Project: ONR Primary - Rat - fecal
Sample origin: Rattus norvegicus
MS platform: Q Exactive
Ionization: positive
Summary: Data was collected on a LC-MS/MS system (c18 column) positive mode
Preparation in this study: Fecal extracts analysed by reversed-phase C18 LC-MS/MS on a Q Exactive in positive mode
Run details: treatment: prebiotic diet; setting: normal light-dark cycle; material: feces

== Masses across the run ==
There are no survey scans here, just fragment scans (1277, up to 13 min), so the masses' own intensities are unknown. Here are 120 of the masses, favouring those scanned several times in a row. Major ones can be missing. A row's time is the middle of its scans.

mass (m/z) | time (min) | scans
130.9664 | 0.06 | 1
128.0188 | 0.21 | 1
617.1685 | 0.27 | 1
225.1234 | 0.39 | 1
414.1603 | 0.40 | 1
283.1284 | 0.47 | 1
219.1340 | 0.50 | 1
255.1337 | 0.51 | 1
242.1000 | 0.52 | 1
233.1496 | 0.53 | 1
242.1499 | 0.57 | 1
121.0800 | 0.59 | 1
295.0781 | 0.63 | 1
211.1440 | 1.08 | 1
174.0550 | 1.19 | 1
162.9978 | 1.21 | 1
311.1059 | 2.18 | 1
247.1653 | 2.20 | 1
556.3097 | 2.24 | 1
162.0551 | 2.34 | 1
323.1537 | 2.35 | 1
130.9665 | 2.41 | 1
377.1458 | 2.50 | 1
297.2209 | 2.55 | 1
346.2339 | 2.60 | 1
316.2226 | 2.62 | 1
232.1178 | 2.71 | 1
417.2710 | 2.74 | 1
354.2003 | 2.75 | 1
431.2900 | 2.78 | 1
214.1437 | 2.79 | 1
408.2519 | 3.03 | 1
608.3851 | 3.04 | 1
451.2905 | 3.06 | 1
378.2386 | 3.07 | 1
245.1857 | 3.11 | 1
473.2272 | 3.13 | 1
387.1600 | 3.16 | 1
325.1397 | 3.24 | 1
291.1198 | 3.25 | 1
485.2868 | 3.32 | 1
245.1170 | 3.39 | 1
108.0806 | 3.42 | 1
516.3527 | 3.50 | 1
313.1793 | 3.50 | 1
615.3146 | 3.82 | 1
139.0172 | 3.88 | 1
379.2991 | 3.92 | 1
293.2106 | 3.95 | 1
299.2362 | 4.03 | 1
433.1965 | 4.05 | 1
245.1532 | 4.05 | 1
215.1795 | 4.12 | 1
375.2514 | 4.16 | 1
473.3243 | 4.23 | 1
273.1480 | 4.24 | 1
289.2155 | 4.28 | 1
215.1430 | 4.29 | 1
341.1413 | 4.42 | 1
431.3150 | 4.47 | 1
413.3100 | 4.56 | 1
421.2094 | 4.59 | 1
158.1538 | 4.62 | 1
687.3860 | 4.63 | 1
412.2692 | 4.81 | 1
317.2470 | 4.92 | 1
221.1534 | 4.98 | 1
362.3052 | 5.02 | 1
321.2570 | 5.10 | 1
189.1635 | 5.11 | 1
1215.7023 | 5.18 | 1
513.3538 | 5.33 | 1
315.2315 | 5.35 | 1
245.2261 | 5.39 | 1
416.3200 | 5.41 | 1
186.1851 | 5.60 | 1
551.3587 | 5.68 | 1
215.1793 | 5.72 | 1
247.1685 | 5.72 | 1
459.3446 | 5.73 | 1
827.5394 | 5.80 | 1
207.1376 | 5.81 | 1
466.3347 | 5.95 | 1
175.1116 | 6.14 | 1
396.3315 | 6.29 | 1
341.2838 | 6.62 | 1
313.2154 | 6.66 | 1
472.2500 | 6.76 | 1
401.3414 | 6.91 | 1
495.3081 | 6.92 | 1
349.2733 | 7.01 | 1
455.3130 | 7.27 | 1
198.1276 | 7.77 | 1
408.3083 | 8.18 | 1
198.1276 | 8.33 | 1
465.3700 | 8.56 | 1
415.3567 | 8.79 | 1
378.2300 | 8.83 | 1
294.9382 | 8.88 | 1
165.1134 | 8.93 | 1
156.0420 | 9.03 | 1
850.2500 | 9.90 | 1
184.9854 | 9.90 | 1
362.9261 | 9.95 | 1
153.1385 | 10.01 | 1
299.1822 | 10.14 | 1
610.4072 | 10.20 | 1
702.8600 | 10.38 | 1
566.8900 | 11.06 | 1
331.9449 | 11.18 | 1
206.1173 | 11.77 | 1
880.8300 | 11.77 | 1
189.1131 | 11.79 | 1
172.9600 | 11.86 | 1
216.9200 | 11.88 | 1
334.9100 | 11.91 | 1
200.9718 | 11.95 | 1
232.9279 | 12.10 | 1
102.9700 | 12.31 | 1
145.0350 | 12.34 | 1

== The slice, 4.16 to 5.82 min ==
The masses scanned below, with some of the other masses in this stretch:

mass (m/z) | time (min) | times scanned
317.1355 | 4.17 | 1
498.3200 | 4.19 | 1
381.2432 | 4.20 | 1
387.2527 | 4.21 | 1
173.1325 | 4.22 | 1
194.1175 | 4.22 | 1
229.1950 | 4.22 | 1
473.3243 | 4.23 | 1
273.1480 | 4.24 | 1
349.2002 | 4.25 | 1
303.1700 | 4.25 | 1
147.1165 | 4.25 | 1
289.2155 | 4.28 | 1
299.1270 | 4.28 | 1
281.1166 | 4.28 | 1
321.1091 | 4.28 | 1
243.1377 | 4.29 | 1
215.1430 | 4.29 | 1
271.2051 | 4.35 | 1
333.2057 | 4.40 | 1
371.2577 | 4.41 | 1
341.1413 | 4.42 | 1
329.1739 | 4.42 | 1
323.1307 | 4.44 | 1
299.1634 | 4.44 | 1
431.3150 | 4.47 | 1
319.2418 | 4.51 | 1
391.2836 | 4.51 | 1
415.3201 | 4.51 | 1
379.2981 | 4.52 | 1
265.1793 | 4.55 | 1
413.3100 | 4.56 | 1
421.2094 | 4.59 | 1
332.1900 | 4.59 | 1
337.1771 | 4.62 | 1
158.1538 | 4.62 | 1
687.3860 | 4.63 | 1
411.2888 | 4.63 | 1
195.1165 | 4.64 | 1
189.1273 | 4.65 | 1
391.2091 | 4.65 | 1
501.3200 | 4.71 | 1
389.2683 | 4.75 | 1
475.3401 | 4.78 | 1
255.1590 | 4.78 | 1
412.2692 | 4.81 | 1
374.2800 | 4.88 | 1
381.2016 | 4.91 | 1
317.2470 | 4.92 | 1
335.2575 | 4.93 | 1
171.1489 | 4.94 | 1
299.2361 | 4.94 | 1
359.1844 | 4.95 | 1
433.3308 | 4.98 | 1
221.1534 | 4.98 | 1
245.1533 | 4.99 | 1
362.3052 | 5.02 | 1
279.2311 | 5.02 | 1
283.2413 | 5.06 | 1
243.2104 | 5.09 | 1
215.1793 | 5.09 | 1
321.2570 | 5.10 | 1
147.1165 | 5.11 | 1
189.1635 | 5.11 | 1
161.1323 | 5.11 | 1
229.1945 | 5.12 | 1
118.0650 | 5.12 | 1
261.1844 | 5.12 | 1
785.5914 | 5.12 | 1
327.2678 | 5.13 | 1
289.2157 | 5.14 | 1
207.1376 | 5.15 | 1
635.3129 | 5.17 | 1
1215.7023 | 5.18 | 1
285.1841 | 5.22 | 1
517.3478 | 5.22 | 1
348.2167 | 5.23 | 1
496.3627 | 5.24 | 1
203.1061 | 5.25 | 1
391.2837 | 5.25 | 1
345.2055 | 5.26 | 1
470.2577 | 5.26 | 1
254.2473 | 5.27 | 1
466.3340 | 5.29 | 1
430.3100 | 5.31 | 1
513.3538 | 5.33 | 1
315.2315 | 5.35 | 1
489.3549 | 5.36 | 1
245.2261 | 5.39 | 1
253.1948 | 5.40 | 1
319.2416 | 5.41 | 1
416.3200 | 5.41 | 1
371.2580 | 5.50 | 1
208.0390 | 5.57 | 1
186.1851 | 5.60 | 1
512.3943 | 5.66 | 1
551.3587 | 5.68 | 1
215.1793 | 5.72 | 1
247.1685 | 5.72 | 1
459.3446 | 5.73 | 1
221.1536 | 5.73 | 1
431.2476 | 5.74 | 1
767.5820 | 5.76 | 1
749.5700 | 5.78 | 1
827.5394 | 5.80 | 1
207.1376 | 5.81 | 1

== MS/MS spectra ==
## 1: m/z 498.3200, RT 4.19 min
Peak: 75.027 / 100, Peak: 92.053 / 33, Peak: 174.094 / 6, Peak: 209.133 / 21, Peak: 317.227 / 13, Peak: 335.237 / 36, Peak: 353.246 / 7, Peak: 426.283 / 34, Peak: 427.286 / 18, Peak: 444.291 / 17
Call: Unassigned.

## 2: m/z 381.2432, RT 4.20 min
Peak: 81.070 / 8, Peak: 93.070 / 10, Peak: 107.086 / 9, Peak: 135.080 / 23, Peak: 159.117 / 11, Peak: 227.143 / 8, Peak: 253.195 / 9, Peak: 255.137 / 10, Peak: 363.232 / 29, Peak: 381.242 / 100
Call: Ion formula probably C25H33O3+.
Peaks:
81.070 C6H9+
93.070 C7H9+
107.086 C8H11+
135.080 C9H11O+
159.117 C12H15+
227.143 C16H19O+ (C9H14O2 lost)
253.195 C19H25+ (C6H8O3 lost)
255.137 C17H19O2+ (C8H14O lost)
363.232 C25H31O2+ (H2O lost)
381.242 C25H33O3+ precursor

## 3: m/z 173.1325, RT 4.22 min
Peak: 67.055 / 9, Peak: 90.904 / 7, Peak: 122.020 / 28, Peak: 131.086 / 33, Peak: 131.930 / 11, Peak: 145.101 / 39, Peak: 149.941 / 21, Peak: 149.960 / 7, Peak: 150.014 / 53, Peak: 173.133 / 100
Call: The ion is C13H17+.

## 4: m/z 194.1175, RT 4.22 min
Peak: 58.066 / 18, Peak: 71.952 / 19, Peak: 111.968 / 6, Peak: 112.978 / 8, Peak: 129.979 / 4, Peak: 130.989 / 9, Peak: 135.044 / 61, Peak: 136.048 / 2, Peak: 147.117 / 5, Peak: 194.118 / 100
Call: Ion C11H16NO2+, likely [M]+ of C11H16NO2; structure open.
Ranked candidates for C11H16NO2 [M]+:
(4-carboxyphenyl)methyl-trimethylazanium, C[N+](C)(C)Cc1ccc(C(=O)O)cc1 48%
(3-carboxyphenyl)methyl-trimethylazanium, C[N+](C)(C)Cc1cccc(C(=O)O)c1 3%
not listed 49%
Peaks:
58.066 C3H8N+ (C8H8O2 lost)
135.044 C8H7O2+ (C3H9N lost)
194.118 C11H16NO2+ precursor

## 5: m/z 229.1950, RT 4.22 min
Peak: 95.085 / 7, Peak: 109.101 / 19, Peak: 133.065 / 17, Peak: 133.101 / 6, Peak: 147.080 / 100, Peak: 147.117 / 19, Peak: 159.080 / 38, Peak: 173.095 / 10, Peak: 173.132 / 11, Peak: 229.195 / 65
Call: Ion formula probably C17H25+.

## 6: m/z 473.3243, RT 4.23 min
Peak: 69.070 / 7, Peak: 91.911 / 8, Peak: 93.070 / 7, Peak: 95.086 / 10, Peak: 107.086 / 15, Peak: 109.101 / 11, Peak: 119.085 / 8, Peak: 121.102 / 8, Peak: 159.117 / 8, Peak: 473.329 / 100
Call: The ion is C29H45O5+. A better scan would help confirm this.
Peaks:
69.070 C5H9+
93.070 C7H9+
95.086 C7H11+
107.086 C8H11+
109.101 C8H13+
119.085 C9H11+
121.102 C9H13+
159.117 C12H15+
473.329 C29H45O5+ precursor

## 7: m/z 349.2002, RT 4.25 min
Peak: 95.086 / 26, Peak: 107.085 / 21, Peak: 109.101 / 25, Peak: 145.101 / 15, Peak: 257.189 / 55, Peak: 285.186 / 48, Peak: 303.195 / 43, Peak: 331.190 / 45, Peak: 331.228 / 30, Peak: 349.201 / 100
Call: Ion C20H29O5+, likely [M+H]+ of C20H28O5; structure open.
Ranked candidates for C20H28O5 [M+H]+:
Gibberellin A53, C=C1CC23CC1(O)CCC2C1(C)CCCC(C)(C(=O)O)C1C3C(=O)O 7%
Gibberellin A14, C=C1CC23CC1CCC2C1(C)CCC(O)C(C)(C(=O)O)C1C3C(=O)O 4%
not listed 89%
Peaks:
95.086 C7H11+
107.085 C8H11+
109.101 C8H13+
145.101 C11H13+
285.186 C19H25O2+ (CH2O2 + H2O lost)
303.195 C19H27O3+ (CH2O2 lost)
331.190 C20H27O4+ (H2O lost)
349.201 C20H29O5+ precursor

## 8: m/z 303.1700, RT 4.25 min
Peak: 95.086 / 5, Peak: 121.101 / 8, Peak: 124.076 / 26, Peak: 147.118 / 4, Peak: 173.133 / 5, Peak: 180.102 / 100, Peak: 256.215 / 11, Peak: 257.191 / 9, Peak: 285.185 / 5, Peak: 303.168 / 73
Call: Tentative formulas, best first: C17H23N2O3+ 0.28. Low-mass fragments fit 173.133 C13H17+, 124.076 C7H10NO+, 121.101 C9H13+.

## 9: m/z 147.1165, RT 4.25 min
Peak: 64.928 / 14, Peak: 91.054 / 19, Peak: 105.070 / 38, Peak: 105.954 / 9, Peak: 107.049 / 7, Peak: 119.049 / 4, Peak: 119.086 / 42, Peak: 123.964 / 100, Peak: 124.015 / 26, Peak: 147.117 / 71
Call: Ion formula probably C11H15+.

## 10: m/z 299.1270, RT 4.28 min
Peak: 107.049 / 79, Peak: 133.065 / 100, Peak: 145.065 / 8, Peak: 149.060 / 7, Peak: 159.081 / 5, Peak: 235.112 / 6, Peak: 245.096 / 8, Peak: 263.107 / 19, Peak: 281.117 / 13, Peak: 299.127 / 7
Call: Putatively Enterolactone (C18H18O4, [M+H]+): C1(=O)OCC(Cc2cccc(O)c2)C1Cc1cccc(O)c1. Belongs to Lignans, neolignans and related compounds / Furanoid lignans.
Peaks:
107.049 C7H7O+ (C11H12O3 lost)
133.065 C9H9O+ (C9H10O3 lost)
145.065 C10H9O+ (C8H10O3 lost)
149.060 C9H9O2+ (C9H10O2 lost)
159.081 C11H11O+ (C7H8O3 lost)
235.112 C17H15O+ (CH2O2 + H2O lost)
245.096 C18H13O+ (3 H2O lost)
263.107 C18H15O2+ (2 H2O lost)
281.117 C18H17O3+ (H2O lost)
299.127 C18H19O4+ precursor

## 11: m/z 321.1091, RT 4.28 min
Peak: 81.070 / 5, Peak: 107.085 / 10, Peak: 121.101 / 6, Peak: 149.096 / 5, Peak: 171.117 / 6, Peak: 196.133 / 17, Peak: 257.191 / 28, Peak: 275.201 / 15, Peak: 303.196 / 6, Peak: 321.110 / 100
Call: Appears at about the same time as scan 10, and the two masses fit one molecule, C18H18O4, as [M+H]+ there and [M+Na]+ here. The ion is then C18H18NaO4+.

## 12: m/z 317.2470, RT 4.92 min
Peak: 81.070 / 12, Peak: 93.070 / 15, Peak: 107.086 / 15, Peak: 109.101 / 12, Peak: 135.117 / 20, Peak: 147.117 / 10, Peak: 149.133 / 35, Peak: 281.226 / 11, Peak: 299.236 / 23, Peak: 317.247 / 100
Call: The ion is C21H33O2+.
Peaks:
81.070 C6H9+
93.070 C7H9+
107.086 C8H11+
109.101 C8H13+
135.117 C10H15+ (C11H18O2 lost)
147.117 C11H15+ (C10H18O2 lost)
149.133 C11H17+ (C10H16O2 lost)
281.226 C21H29+ (2 H2O lost)
299.236 C21H31O+ (H2O lost)
317.247 C21H33O2+ precursor

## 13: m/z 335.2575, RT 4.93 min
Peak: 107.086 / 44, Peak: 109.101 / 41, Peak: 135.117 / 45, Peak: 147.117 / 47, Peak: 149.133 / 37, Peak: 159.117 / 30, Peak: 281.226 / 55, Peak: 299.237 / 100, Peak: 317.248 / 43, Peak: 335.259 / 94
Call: [M+H]+ of C21H34O3. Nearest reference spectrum 11-Keto-pregnanediol, CC(O)C1CCC2C3CCC4CC(O)CCC4(C)C3C(=O)CC12C; the fit is partial, so an isomer is as likely.
Peaks:
107.086 C8H11+
109.101 C8H13+
135.117 C10H15+
147.117 C11H15+ (C10H20O3 lost)
149.133 C11H17+ (C10H18O3 lost)
159.117 C12H15+ (C9H20O3 lost)
281.226 C21H29+ (3 H2O lost)
299.237 C21H31O+ (2 H2O lost)
317.248 C21H33O2+ (H2O lost)
335.259 C21H35O3+ precursor

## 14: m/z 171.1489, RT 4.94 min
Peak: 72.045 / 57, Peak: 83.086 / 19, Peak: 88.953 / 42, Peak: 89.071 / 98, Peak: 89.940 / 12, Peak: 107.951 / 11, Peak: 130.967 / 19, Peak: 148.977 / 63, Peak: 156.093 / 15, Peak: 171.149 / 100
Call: The ion is C9H19N2O+.
Ranked candidates for C9H18N2O [M+H]+:
3-Cyclohexyl-1,1-dimethylurea, CN(C)C(=O)NC1CCCCC1 37%
not listed 63%
Peaks:
72.045 C3H6NO+ (C6H13N lost)
83.086 C6H11+ (C3H8N2O lost)
89.071 C3H9N2O+ (C6H10 lost)
171.149 C9H19N2O+ precursor

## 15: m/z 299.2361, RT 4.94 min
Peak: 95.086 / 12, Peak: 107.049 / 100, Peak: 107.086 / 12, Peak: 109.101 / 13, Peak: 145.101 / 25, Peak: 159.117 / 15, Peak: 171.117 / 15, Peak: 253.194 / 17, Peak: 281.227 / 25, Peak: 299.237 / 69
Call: Comes out with scan 13, and together they fit one molecule, C21H34O3, as [M+H]+ there and [M+H-2H2O]+ here. So this ion is probably C21H31O+.
Peaks:
95.086 C7H11+
107.049 C7H7O+ (C14H24 lost)
107.086 C8H11+ (C13H20O lost)
109.101 C8H13+ (C13H18O lost)
145.101 C11H13+ (C10H18O lost)
159.117 C12H15+ (C9H16O lost)
171.117 C13H15+ (C8H16O lost)
253.194 C19H25+ (C2H6O lost)
281.227 C21H29+ (H2O lost)
299.237 C21H31O+ precursor

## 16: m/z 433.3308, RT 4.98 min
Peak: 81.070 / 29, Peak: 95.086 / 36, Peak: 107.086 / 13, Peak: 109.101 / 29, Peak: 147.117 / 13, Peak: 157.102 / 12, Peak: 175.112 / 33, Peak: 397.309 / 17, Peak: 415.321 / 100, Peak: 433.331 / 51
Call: The ion is C27H45O4+. Class: Steroids and steroid derivatives.
Peaks:
81.070 C6H9+
95.086 C7H11+
107.086 C8H11+
109.101 C8H13+
147.117 C11H15+
157.102 C12H13+
175.112 C12H15O+
397.309 C27H41O2+ (2 H2O lost)
415.321 C27H43O3+ (H2O lost)
433.331 C27H45O4+ precursor

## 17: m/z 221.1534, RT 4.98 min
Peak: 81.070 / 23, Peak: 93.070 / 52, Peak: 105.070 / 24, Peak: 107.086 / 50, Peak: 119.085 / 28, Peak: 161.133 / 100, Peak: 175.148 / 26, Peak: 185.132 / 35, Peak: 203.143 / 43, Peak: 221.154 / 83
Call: The ion is C14H21O2+.
Peaks:
81.070 C6H9+ (C8H12O2 lost)
93.070 C7H9+ (C7H12O2 lost)
105.070 C8H9+ (C6H12O2 lost)
107.086 C8H11+ (C6H10O2 lost)
119.085 C9H11+ (C5H10O2 lost)
161.133 C12H17+ (C2H4O2 lost)
175.148 C13H19+ (CH2O2 lost)
185.132 C14H17+ (2 H2O lost)
203.143 C14H19O+ (H2O lost)
221.154 C14H21O2+ precursor

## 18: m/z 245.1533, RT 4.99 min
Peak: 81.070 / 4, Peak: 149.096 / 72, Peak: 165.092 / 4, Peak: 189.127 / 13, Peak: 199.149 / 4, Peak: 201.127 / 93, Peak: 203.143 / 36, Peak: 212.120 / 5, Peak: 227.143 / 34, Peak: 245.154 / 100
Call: The ion is C16H21O2+. Class: Benzopyrans.
Peaks:
81.070 C6H9+ (C10H12O2 lost)
149.096 C10H13O+ (C6H8O lost)
165.092 C10H13O2+ (C6H8 lost)
189.127 C13H17O+ (C3H4O lost)
199.149 C15H19+ (CH2O2 lost)
201.127 C14H17O+ (C2H4O lost)
203.143 C14H19O+ (C2H2O lost)
227.143 C16H19O+ (H2O lost)
245.154 C16H21O2+ precursor

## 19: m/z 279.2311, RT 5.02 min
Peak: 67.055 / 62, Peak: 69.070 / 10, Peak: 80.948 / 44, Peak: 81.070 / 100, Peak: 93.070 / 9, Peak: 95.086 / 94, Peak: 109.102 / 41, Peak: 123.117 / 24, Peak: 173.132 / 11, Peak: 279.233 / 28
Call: The ion is C18H31O2+. Class: Fatty Acyls.
Peaks:
67.055 C5H7+
69.070 C5H9+
81.070 C6H9+ (C12H22O2 lost)
93.070 C7H9+ (C11H22O2 lost)
95.086 C7H11+ (C11H20O2 lost)
109.102 C8H13+ (C10H18O2 lost)
123.117 C9H15+ (C9H16O2 lost)
279.233 C18H31O2+ precursor

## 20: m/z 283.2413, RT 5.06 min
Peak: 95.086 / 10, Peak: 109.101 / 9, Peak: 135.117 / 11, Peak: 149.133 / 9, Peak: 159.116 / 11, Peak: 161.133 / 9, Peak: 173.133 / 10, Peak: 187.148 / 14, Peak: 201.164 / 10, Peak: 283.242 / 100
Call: The ion is C21H31+.
Ranked candidates for C21H34O2 [M+H-2H2O]+:
C=CC1CCC2C3C(O)CC4CC(O)CCC4(C)C3CCC12C 16%
C=CC1CCC2C3CCC4CC(O)CCC4(C)C3CC(O)C12C 9%
not listed 75%
Peaks:
95.086 C7H11+ (C14H20 lost)
109.101 C8H13+ (C13H18 lost)
135.117 C10H15+ (C11H16 lost)
149.133 C11H17+ (C10H14 lost)
159.116 C12H15+ (C9H16 lost)
161.133 C12H17+ (C9H14 lost)
173.133 C13H17+ (C8H14 lost)
187.148 C14H19+ (C7H12 lost)
201.164 C15H21+ (C6H10 lost)
283.242 C21H31+ precursor

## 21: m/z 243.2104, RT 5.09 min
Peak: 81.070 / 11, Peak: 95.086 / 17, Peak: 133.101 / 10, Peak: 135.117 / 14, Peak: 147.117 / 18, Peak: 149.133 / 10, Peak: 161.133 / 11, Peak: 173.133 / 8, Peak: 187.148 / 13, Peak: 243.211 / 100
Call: The ion is C18H27+.
Peaks:
81.070 C6H9+ (C12H18 lost)
95.086 C7H11+ (C11H16 lost)
133.101 C10H13+ (C8H14 lost)
135.117 C10H15+ (C8H12 lost)
147.117 C11H15+ (C7H12 lost)
149.133 C11H17+ (C7H10 lost)
161.133 C12H17+ (C6H10 lost)
173.133 C13H17+ (C5H10 lost)
187.148 C14H19+ (C4H8 lost)
243.211 C18H27+ precursor

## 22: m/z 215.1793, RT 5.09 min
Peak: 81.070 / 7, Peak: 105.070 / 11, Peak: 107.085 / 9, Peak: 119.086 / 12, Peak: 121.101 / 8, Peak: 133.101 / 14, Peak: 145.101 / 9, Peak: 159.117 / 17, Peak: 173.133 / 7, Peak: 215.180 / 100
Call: The ion is C16H23+. Possibly formed in the source.
Peaks:
81.070 C6H9+ (C10H14 lost)
105.070 C8H9+ (C8H14 lost)
107.085 C8H11+ (C8H12 lost)
119.086 C9H11+ (C7H12 lost)
121.101 C9H13+ (C7H10 lost)
133.101 C10H13+ (C6H10 lost)
145.101 C11H13+ (C5H10 lost)
159.117 C12H15+ (C4H8 lost)
173.133 C13H17+ (C3H6 lost)
215.180 C16H23+ precursor

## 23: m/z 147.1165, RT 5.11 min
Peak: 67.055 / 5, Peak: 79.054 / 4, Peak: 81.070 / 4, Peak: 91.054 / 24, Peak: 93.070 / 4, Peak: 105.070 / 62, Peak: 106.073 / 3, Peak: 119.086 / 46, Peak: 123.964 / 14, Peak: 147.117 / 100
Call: The ion is C11H15+.
Peaks:
67.055 C5H7+ (C6H8 lost)
79.054 C6H7+ (C5H8 lost)
81.070 C6H9+ (C5H6 lost)
91.054 C7H7+ (C4H8 lost)
93.070 C7H9+ (C4H6 lost)
105.070 C8H9+ (C3H6 lost)
119.086 C9H11+ (C2H4 lost)
147.117 C11H15+ precursor

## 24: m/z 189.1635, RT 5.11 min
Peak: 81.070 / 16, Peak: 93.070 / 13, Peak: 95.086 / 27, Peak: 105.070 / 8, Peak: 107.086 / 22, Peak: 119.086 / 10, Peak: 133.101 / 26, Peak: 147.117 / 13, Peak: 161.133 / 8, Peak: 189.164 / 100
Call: The ion is C14H21+.
Peaks:
81.070 C6H9+ (C8H12 lost)
93.070 C7H9+ (C7H12 lost)
95.086 C7H11+ (C7H10 lost)
105.070 C8H9+ (C6H12 lost)
107.086 C8H11+ (C6H10 lost)
119.086 C9H11+ (C5H10 lost)
133.101 C10H13+ (C4H8 lost)
147.117 C11H15+ (C3H6 lost)
161.133 C12H17+ (C2H4 lost)
189.164 C14H21+ precursor

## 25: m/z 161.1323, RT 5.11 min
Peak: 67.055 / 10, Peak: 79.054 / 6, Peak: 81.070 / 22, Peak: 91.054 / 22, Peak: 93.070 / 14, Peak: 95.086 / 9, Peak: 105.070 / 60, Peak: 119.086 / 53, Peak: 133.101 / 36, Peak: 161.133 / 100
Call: The ion is C12H17+.
Peaks:
67.055 C5H7+ (C7H10 lost)
79.054 C6H7+ (C6H10 lost)
81.070 C6H9+ (C6H8 lost)
91.054 C7H7+ (C5H10 lost)
93.070 C7H9+ (C5H8 lost)
95.086 C7H11+ (C5H6 lost)
105.070 C8H9+ (C4H8 lost)
119.086 C9H11+ (C3H6 lost)
133.101 C10H13+ (C2H4 lost)
161.133 C12H17+ precursor

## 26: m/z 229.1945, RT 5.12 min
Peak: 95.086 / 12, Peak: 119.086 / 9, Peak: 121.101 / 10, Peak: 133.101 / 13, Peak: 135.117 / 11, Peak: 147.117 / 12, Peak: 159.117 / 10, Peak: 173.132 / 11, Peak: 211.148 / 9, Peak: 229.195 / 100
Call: The ion is C17H25+.
Peaks:
95.086 C7H11+ (C10H14 lost)
119.086 C9H11+ (C8H14 lost)
121.101 C9H13+ (C8H12 lost)
133.101 C10H13+ (C7H12 lost)
135.117 C10H15+ (C7H10 lost)
147.117 C11H15+ (C6H10 lost)
159.117 C12H15+ (C5H10 lost)
173.132 C13H17+ (C4H8 lost)
229.195 C17H25+ precursor

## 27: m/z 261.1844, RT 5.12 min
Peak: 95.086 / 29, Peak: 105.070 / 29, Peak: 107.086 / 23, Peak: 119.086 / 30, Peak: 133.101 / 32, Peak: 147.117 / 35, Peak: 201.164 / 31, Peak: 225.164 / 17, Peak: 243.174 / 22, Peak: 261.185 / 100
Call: The ion is C17H25O2+.
Peaks:
95.086 C7H11+ (C10H14O2 lost)
105.070 C8H9+ (C9H16O2 lost)
107.086 C8H11+ (C9H14O2 lost)
119.086 C9H11+ (C8H14O2 lost)
133.101 C10H13+ (C7H12O2 lost)
147.117 C11H15+ (C6H10O2 lost)
201.164 C15H21+ (C2H4O2 lost)
225.164 C17H21+ (2 H2O lost)
243.174 C17H23O+ (H2O lost)
261.185 C17H25O2+ precursor

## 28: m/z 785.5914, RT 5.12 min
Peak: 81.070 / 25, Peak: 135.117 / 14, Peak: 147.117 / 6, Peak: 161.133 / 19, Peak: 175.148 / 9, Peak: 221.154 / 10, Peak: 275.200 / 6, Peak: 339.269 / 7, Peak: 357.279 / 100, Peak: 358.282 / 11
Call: The ion is C48H81O8+. Class: Steroids and steroid derivatives.
Peaks:
81.070 C6H9+
135.117 C10H15+
147.117 C11H15+
161.133 C12H17+
175.148 C13H19+
221.154 C14H21O2+
275.200 C18H27O2+
339.269 C24H35O+
357.279 C24H37O2+

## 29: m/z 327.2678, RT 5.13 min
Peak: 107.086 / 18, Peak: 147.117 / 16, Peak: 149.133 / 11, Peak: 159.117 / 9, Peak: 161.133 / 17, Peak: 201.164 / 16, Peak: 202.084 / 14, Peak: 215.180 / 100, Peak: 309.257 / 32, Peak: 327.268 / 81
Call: The ion is C23H35O+. Class: Steroids and steroid derivatives.
Ranked candidates for C23H34O [M+H]+:
C=C1C=CCC23CCC4C(CCC5CC(O)CCC54C)C2CCC13 7%
C#CC(C)C1CCC2C3CC=C4CC(O)CCC4(C)C3CCC12C 6%
CC1CC(O)CC2CCC3=C4CCC5CCCCC5C4=CCC3C12 3%
not listed 84%
Peaks:
107.086 C8H11+
147.117 C11H15+ (C12H20O lost)
149.133 C11H17+ (C12H18O lost)
159.117 C12H15+ (C11H20O lost)
161.133 C12H17+ (C11H18O lost)
201.164 C15H21+ (C8H14O lost)
215.180 C16H23+ (C7H12O lost)
309.257 C23H33+ (H2O lost)
327.268 C23H35O+ precursor

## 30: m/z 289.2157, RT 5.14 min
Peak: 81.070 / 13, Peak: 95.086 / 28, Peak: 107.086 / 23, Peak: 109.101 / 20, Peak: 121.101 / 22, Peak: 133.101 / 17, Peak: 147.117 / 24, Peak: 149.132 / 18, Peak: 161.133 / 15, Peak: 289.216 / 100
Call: The ion is C19H29O2+.
Peaks:
81.070 C6H9+
95.086 C7H11+ (C12H18O2 lost)
107.086 C8H11+ (C11H18O2 lost)
109.101 C8H13+ (C11H16O2 lost)
121.101 C9H13+ (C10H16O2 lost)
133.101 C10H13+ (C9H16O2 lost)
147.117 C11H15+ (C8H14O2 lost)
149.132 C11H17+ (C8H12O2 lost)
161.133 C12H17+ (C7H12O2 lost)
289.216 C19H29O2+ precursor

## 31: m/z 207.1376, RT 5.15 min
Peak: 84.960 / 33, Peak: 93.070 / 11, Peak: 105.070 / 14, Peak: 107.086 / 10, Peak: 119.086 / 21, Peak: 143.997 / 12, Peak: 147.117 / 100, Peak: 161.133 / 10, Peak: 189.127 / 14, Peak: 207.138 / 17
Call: The ion is C13H19O2+.
Peaks:
93.070 C7H9+ (C6H10O2 lost)
105.070 C8H9+ (C5H10O2 lost)
107.086 C8H11+ (C5H8O2 lost)
119.086 C9H11+ (C4H8O2 lost)
147.117 C11H15+ (C2H4O2 lost)
161.133 C12H17+ (CH2O2 lost)
189.127 C13H17O+ (H2O lost)
207.138 C13H19O2+ precursor

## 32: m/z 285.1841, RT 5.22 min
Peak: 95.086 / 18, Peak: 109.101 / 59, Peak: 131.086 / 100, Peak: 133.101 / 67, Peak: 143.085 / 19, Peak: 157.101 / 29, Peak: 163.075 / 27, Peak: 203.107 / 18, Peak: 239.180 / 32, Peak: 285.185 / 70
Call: The ion is C19H25O2+.
Peaks:
95.086 C7H11+ (C12H14O2 lost)
109.101 C8H13+ (C11H12O2 lost)
131.086 C10H11+ (C9H14O2 lost)
133.101 C10H13+ (C9H12O2 lost)
143.085 C11H11+ (C8H14O2 lost)
157.101 C12H13+ (C7H12O2 lost)
163.075 C10H11O2+ (C9H14 lost)
203.107 C13H15O2+ (C6H10 lost)
239.180 C18H23+ (CH2O2 lost)
285.185 C19H25O2+ precursor

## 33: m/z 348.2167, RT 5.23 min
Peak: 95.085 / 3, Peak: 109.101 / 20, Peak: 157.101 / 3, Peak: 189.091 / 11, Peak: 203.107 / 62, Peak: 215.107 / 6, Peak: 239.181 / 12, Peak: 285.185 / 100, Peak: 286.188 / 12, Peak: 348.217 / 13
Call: Ion C20H30NO4+, likely [M+NH4]+ of C20H26O4; structure open. Class: Prenol lipids.
Ranked candidates for C20H26O4 [M+NH4]+:
CC(C(=O)O)c1ccc2c(c1)CCC1C(C)(C(=O)O)CCCC21C 36%
not listed 64%
Peaks:
109.101 C8H13+
189.091 C12H13O2+ (C8H17NO2 lost)
203.107 C13H15O2+ (C7H15NO2 lost)
215.107 C14H15O2+ (C6H15NO2 lost)
239.181 C18H23+ (C2H7NO4 lost)
285.185 C19H25O2+ (CH5NO2 lost)
348.217 C20H30NO4+ precursor

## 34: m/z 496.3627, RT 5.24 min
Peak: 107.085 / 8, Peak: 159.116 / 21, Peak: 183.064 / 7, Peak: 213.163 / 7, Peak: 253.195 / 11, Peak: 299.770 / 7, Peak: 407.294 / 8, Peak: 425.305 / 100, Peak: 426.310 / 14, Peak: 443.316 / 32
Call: Ion C28H50NO6+, likely [M+NH4]+ of C28H46O6; structure open. Class: Steroids and steroid derivatives.
Ranked candidates for C28H46O6 [M+NH4]+:
CC(CC=CC(CO)CC(=O)O)C1CCC2C3C(O)CC4CC(O)CCC4(C)C3CC(O)C12C 17%
not listed 83%
Peaks:
107.085 C8H11+
159.116 C12H15+
253.195 C19H25+
407.294 C28H39O2+
425.305 C28H41O3+
443.316 C28H43O4+ (2 H2O + NH3 lost)

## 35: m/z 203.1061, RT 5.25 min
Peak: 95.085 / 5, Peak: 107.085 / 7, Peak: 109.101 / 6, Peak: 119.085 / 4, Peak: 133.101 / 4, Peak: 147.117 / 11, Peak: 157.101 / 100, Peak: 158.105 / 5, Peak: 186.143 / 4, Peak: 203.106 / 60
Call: The ion is C13H15O2+.
Peaks:
95.085 C7H11+ (C6H4O2 lost)
107.085 C8H11+ (C5H4O2 lost)
133.101 C10H13+ (C3H2O2 lost)
147.117 C11H15+ (C2O2 lost)
157.101 C12H13+ (CH2O2 lost)
203.106 C13H15O2+ precursor

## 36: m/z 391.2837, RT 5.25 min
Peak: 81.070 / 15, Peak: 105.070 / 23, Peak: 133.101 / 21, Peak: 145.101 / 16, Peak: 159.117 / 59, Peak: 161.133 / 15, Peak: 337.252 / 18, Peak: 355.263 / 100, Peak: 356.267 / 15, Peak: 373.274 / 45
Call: Ion C24H39O4+, likely [M+H]+ of C24H38O4; structure open. Class: Steroids and steroid derivatives.
Ranked candidates for C24H38O4 [M+H]+:
CC(CCC(=O)O)C1CCC2C3CC(=O)C4CC(O)CCC4(C)C3CCC12C 9%
3beta,7beta-Dihydroxychol-5-en-24-oic Acid, CC(CCC(=O)O)C1CCC2C3C(O)C=C4CC(O)CCC4(C)C3CCC12C 5%
not listed 86%
Peaks:
81.070 C6H9+
105.070 C8H9+
133.101 C10H13+
145.101 C11H13+
159.117 C12H15+
161.133 C12H17+
337.252 C24H33O+ (3 H2O lost)
355.263 C24H35O2+ (2 H2O lost)
373.274 C24H37O3+ (H2O lost)

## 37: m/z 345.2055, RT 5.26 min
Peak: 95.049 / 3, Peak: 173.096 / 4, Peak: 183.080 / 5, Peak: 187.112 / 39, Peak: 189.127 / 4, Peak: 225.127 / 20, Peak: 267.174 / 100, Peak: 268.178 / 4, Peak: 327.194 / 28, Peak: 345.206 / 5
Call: Ion C21H29O4+, likely [M+H]+ of C21H28O4; structure open.
Ranked candidates for C21H28O4 [M+H]+:
COC(=O)C1(C)CCCC2(C)c3ccc(C(C)C)cc3C(=O)C(O)C12 14%
Methyl 15-hydroxy-7-oxodehydroabietate, COC(=O)C1(C)CCCC2(C)c3ccc(C(C)(C)O)cc3C(=O)CC12 6%
not listed 80%
Peaks:
173.096 C12H13O+ (C9H16O3 lost)
183.080 C13H11O+ (C8H18O3 lost)
187.112 C13H15O+ (C8H14O3 lost)
225.127 C16H17O+ (C5H12O3 lost)
267.174 C19H23O+ (C2H6O3 lost)
327.194 C21H27O3+ (H2O lost)
345.206 C21H29O4+ precursor

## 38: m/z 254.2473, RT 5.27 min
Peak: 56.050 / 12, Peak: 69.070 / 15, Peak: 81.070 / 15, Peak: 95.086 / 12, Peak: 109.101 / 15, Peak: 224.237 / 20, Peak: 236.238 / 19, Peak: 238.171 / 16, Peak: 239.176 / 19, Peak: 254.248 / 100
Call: The ion is C16H32NO+.
Peaks:
56.050 C3H6N+ (C13H26O lost)
69.070 C5H9+ (C11H23NO lost)
81.070 C6H9+ (C10H23NO lost)
95.086 C7H11+ (C9H21NO lost)
109.101 C8H13+ (C8H19NO lost)
224.237 C15H30N+ (CH2O lost)
236.238 C16H30N+ (H2O lost)
254.248 C16H32NO+ precursor

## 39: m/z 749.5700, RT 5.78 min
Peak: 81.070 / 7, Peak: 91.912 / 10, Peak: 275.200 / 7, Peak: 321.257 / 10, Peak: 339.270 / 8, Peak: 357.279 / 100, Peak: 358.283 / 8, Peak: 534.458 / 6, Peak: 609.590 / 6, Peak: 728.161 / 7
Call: Ion formula probably C48H77O6+.
Peaks:
81.070 C6H9+
275.200 C18H27O2+
321.257 C24H33+
339.270 C24H35O+
357.279 C24H37O2+

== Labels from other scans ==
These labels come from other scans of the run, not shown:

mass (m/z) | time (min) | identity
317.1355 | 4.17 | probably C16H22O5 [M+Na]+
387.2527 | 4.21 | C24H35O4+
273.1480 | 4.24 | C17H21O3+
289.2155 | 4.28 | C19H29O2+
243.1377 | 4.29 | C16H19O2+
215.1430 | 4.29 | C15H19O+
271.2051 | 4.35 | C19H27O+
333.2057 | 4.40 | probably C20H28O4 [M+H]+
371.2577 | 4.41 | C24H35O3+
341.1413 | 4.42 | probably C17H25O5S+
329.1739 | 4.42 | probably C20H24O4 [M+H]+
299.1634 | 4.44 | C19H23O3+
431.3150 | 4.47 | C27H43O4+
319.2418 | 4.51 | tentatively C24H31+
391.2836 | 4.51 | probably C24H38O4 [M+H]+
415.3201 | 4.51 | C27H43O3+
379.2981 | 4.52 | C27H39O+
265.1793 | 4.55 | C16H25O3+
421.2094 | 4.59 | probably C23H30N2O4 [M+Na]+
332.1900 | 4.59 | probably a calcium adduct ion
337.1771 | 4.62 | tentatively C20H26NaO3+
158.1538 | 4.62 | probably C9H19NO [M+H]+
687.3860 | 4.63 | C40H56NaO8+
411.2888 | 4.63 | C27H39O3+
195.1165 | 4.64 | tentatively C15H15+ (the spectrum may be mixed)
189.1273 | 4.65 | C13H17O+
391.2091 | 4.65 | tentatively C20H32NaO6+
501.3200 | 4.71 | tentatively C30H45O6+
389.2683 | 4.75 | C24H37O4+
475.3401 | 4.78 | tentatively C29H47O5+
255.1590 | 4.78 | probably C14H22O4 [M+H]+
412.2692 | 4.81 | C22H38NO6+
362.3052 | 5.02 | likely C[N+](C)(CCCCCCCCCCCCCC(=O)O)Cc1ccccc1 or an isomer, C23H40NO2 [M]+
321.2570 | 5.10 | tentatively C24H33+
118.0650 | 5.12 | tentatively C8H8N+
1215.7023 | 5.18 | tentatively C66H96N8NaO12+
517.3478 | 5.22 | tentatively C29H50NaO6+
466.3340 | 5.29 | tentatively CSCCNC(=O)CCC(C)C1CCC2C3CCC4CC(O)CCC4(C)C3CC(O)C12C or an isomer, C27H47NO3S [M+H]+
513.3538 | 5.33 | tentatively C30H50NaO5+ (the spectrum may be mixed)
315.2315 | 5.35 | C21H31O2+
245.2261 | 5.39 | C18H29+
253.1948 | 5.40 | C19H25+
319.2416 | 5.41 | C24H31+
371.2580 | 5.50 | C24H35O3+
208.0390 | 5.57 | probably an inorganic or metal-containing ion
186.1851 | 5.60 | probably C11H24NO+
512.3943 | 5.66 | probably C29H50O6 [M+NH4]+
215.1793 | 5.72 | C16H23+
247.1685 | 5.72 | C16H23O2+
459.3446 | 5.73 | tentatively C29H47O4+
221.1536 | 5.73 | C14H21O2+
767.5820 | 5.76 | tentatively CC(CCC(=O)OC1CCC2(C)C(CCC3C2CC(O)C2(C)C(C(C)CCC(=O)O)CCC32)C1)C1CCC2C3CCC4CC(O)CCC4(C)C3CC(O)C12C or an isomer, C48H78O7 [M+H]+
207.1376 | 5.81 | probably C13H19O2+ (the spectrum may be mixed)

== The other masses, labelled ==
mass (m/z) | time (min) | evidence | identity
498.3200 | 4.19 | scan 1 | not assigned
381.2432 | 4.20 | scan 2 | tentatively C25H33O3+
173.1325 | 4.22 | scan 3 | probably C13H17+
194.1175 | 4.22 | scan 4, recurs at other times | probably C11H16NO2 [M]+ (perhaps background, or a peak's tail)
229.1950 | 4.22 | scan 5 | tentatively C17H25+
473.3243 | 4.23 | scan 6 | probably C29H45O5+
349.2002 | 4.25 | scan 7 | probably C20H28O5 [M+H]+
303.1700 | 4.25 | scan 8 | not assigned
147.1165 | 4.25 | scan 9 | tentatively C11H15+
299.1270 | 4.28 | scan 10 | putatively Enterolactone, C18H18O4 [M+H]+
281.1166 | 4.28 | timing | probably [M+H-H2O]+ of the molecule that gives 299.1270 (putatively Enterolactone)
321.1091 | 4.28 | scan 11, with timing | probably [M+Na]+ of the molecule that gives 299.1270 (putatively Enterolactone)
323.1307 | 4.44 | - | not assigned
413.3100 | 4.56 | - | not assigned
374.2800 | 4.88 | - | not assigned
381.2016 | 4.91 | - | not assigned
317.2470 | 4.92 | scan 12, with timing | probably [M+H-H2O]+ of the molecule that gives 335.2575 (tentatively 11-Keto-pregnanediol or an isomer)
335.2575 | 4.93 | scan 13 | tentatively 11-Keto-pregnanediol or an isomer, C21H34O3 [M+H]+
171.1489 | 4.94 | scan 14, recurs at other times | C9H19N2O+ (perhaps background, or a peak's tail)
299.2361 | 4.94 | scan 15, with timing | probably [M+H-2H2O]+ of the molecule that gives 335.2575 (tentatively 11-Keto-pregnanediol or an isomer)
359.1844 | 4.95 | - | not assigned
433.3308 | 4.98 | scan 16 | C27H45O4+
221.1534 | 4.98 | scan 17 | C14H21O2+
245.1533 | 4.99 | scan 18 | C16H21O2+
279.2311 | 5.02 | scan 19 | C18H31O2+
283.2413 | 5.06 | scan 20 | C21H31+
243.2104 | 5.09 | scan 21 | C18H27+
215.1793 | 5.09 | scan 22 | C16H23+
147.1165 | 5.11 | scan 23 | C11H15+
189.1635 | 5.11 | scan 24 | C14H21+
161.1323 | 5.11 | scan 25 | C12H17+
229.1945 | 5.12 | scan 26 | C17H25+
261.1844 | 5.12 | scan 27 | C17H25O2+
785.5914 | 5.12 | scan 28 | C48H81O8+
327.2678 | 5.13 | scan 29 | C23H35O+
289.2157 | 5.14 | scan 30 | C19H29O2+
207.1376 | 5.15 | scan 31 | C13H19O2+
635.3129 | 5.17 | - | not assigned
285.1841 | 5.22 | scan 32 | C19H25O2+
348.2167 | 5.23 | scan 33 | probably C20H26O4 [M+NH4]+
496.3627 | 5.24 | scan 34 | probably C28H46O6 [M+NH4]+
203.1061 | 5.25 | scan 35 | C13H15O2+
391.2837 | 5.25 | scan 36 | probably C24H38O4 [M+H]+
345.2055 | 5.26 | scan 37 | probably C21H28O4 [M+H]+
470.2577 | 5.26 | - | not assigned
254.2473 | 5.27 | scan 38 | C16H32NO+
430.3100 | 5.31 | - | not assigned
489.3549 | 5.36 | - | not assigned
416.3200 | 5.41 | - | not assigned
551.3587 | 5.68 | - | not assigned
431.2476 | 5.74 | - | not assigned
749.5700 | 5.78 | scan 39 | tentatively C48H77O6+
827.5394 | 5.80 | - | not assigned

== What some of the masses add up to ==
- At 4.28 min, 3 masses probably come from one molecule, putatively Enterolactone (C18H18O4): 299.1270 [M+H]+, 321.1091 [M+Na]+ and 281.1166 [M+H-H2O]+.
- At 4.93 min, 3 masses probably come from one molecule, tentatively 11-Keto-pregnanediol or an isomer (C21H34O3): 335.2575 [M+H]+, 317.2470 [M+H-H2O]+ and 299.2361 [M+H-2H2O]+.